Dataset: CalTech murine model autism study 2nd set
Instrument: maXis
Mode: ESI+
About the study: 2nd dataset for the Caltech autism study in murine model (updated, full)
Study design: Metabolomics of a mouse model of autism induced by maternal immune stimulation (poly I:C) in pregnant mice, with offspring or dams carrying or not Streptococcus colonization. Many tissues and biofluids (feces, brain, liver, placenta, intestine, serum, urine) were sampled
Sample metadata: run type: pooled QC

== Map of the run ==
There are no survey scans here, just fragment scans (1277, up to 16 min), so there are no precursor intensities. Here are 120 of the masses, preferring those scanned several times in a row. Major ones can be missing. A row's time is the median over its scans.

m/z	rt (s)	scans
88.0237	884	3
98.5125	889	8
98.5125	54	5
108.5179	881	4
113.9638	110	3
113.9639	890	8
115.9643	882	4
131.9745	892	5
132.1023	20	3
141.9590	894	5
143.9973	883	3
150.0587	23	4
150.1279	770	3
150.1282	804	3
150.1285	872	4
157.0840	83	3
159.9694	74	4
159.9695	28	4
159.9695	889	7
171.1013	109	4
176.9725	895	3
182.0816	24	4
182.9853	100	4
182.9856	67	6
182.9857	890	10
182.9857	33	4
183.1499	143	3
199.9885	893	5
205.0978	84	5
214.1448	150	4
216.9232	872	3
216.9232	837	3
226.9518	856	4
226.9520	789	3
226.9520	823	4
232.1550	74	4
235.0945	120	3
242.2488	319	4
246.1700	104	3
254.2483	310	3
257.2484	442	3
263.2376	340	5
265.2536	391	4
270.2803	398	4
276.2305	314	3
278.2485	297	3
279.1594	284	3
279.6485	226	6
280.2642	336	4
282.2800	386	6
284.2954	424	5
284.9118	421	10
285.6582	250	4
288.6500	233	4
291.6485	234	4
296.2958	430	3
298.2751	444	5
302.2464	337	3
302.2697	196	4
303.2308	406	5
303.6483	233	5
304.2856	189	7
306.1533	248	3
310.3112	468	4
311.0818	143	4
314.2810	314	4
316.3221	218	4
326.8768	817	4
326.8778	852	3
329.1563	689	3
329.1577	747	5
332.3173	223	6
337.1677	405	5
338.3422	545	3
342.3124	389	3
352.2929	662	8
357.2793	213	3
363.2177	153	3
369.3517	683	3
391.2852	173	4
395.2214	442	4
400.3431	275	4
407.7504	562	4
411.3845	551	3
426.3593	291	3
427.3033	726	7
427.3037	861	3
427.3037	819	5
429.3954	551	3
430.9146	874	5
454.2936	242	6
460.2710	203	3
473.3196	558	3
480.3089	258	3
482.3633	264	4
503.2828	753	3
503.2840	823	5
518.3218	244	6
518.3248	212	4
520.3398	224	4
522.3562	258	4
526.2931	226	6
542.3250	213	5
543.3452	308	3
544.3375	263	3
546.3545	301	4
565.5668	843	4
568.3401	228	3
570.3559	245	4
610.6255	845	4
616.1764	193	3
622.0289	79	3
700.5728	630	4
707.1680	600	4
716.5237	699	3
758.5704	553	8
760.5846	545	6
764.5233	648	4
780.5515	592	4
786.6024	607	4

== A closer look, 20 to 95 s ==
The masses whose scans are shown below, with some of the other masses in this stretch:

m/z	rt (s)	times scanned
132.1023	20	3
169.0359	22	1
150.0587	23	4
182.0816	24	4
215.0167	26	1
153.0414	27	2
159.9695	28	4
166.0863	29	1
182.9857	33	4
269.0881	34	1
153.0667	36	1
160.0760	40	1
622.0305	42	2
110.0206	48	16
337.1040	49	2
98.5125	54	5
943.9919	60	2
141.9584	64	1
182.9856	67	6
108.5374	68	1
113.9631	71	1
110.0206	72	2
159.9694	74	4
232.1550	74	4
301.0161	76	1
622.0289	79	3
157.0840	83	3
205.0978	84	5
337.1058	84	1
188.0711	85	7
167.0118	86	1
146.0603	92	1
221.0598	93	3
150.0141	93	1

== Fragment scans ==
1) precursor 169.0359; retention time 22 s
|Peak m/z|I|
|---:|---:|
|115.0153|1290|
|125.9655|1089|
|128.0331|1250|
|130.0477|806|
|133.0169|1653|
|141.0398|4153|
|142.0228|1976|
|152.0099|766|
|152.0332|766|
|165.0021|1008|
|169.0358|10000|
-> [M+H]+ of C5H4N4O3; best candidate, uncertain: Uric acid, O=c1[nH]c(=O)c2[nH]c(O)nc2[nH]1.

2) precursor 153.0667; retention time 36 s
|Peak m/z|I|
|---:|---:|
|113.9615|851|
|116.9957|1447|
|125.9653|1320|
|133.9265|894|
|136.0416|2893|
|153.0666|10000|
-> Ion formula probably C7H9N2O2+.

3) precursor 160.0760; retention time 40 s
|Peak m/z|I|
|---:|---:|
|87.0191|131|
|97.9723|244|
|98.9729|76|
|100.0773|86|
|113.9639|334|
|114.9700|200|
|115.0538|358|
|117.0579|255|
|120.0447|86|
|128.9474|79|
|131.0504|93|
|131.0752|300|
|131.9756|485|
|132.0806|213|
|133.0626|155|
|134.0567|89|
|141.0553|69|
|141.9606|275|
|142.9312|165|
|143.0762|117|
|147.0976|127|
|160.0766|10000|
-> Ion C10H10NO+, likely [M+H]+ of C10H9NO; structure open.

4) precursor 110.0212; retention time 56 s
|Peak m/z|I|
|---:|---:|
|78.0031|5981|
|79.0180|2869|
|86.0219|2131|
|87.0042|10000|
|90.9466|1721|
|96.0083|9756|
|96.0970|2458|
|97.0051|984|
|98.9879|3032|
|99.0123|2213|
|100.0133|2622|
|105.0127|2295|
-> Reads as inorganic or metal-containing ion. This scan alone may not settle the call.

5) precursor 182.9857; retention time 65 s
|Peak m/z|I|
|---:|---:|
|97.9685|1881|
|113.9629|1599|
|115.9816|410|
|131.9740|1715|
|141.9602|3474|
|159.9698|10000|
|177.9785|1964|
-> Reads as inorganic or metal-containing ion.

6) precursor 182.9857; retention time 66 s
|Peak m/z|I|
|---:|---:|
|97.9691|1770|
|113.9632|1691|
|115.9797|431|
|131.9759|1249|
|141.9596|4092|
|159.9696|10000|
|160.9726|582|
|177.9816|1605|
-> Reads as inorganic or metal-containing ion.

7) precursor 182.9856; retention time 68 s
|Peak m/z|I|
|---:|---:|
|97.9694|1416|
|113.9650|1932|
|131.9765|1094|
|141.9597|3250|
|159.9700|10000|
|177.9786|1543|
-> Reads as inorganic or metal-containing ion.

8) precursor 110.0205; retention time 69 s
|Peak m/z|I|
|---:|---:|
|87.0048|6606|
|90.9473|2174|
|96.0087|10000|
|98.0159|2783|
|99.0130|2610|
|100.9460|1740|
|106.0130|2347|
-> Reads as inorganic or metal-containing ion. This scan alone may not settle the call.

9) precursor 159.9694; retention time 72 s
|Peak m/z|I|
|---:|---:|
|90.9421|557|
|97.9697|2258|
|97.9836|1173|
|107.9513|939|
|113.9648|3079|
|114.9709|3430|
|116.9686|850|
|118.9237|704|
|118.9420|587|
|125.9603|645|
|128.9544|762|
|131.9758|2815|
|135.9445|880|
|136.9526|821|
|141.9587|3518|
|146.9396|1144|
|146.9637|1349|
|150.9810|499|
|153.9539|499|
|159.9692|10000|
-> Reads as inorganic or metal-containing ion.

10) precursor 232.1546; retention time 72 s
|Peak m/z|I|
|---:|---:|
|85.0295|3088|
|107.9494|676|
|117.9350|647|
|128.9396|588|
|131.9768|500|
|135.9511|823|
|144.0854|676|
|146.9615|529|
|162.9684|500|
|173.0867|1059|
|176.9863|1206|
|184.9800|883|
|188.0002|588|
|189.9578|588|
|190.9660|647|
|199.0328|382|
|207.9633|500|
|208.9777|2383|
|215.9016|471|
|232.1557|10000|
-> Composition C11H22NO4+; not identified further.

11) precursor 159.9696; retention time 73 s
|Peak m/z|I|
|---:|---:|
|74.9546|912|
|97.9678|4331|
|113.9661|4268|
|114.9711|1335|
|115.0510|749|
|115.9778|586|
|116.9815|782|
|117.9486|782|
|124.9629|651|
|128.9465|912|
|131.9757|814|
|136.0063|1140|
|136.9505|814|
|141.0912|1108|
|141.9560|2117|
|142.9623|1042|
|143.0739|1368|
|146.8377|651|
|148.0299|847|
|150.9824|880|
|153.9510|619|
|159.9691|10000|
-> Ion formula probably C4H2NO4S+. This scan alone may not settle the call.

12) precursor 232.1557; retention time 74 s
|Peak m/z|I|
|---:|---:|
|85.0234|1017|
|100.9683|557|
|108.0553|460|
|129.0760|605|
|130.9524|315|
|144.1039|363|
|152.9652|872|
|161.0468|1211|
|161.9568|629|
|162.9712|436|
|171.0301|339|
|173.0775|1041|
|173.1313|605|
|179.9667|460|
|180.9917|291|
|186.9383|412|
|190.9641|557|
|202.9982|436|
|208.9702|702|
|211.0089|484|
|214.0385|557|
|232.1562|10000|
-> Composition C11H22NO4+; not identified further. This scan alone may not settle the call.

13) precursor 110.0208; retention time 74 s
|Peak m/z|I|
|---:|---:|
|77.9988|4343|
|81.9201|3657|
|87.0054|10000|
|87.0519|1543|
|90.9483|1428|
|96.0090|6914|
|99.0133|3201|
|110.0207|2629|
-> Reads as inorganic or metal-containing ion. This scan alone may not settle the call.

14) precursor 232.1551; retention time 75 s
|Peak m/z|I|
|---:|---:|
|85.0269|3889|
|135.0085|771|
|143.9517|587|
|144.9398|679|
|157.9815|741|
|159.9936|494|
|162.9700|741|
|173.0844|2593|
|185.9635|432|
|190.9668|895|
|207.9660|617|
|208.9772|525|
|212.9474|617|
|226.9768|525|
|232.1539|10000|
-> Ion formula probably C11H22NO4+.

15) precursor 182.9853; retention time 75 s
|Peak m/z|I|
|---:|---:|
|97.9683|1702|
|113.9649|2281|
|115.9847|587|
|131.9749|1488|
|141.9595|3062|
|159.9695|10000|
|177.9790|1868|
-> Reads as inorganic or metal-containing ion.

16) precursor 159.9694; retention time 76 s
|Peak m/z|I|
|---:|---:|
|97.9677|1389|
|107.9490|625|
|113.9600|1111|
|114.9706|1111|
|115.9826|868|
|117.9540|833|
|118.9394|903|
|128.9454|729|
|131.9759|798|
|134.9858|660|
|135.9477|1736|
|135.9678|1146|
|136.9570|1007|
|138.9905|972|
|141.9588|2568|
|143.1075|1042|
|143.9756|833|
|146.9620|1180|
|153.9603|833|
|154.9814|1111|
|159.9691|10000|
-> Ion formula probably C4H2NO4S+. This scan alone may not settle the call.

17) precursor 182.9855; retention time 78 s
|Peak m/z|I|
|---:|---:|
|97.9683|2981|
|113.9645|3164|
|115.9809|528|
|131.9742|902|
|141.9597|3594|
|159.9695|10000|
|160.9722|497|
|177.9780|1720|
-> Reads as inorganic or metal-containing ion.

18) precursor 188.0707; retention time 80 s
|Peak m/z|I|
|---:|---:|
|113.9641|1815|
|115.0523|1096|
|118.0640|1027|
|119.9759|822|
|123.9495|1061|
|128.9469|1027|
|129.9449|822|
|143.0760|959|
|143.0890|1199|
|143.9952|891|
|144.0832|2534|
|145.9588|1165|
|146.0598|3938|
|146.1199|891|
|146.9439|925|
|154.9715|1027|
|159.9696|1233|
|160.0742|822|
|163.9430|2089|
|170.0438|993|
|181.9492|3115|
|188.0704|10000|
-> Composition C11H10NO2+; not identified further.

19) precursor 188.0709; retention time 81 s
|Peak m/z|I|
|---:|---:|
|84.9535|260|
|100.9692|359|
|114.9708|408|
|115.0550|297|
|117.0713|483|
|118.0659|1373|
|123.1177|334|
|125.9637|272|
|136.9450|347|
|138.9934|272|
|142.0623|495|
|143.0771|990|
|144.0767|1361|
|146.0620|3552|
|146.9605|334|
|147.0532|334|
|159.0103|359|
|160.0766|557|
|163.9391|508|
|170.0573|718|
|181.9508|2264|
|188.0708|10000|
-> Composition C11H10NO2+; not identified further.

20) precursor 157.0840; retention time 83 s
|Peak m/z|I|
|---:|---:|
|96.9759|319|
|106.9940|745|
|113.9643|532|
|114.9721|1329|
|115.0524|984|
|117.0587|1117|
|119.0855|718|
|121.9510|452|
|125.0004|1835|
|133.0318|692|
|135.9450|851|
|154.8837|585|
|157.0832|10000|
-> Ion formula probably C6H14NaO3+. The call may need more than this one scan.

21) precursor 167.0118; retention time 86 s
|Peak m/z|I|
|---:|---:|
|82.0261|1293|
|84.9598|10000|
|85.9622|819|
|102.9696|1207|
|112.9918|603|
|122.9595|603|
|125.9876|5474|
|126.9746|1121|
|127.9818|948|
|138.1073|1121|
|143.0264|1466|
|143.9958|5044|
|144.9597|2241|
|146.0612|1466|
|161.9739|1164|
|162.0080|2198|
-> Probably not a sample metabolite as such: calcium adduct ion, CaC5H7N2O2+.

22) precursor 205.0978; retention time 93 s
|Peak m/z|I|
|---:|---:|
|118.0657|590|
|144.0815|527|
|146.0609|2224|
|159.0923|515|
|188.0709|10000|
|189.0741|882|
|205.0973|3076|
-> Level 2: Tryptophan | C11H12N2O2 | [M+H]+ | C(=O)(O)C(N)Cc1c[nH]c2ccccc12 The isomer O=C(O)CNCc1c[nH]c2ccccc12 fits about as well.
Peak assignments:
  118.0657 = C8H8N+
  144.0815 = C10H10N+
  146.0609 = C9H8NO+
  159.0923 = C10H11N2+
  188.0709 = C11H10NO2+
  205.0973 = precursor

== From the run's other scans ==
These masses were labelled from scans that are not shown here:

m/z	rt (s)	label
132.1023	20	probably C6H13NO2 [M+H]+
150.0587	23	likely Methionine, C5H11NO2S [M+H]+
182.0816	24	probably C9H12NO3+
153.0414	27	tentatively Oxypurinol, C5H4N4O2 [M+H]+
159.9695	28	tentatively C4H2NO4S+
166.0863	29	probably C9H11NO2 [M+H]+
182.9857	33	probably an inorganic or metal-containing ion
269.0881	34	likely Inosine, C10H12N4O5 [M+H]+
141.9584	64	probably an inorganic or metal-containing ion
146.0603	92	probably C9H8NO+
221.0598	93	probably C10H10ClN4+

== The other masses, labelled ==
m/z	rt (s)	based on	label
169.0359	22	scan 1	tentatively Uric acid, C5H4N4O3 [M+H]+
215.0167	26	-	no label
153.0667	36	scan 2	tentatively C7H9N2O2+
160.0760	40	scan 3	probably C10H9NO [M+H]+
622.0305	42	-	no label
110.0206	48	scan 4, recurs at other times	probably an inorganic or metal-containing ion (perhaps background, or a peak's tail)
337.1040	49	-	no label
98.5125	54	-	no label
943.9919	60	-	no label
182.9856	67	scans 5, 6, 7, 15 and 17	probably an inorganic or metal-containing ion
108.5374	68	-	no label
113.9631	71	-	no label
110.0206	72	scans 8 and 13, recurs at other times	probably an inorganic or metal-containing ion (perhaps background, or a peak's tail)
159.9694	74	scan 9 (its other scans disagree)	probably an inorganic or metal-containing ion
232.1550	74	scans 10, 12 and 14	probably C11H22NO4+
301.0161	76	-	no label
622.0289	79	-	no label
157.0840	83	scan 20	tentatively C6H14NaO3+
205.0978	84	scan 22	putatively Tryptophan or an isomer, C11H12N2O2 [M+H]+
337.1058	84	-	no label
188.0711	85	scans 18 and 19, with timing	probably [M+H-NH3]+ of the molecule that gives 205.0978 (putatively Tryptophan or an isomer)
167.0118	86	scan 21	probably a calcium adduct ion
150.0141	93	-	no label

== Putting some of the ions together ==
- At 84 s, 2 masses probably come from one molecule, putatively Tryptophan or an isomer (C11H12N2O2): 205.0978 [M+H]+ and 188.0711 [M+H-NH3]+.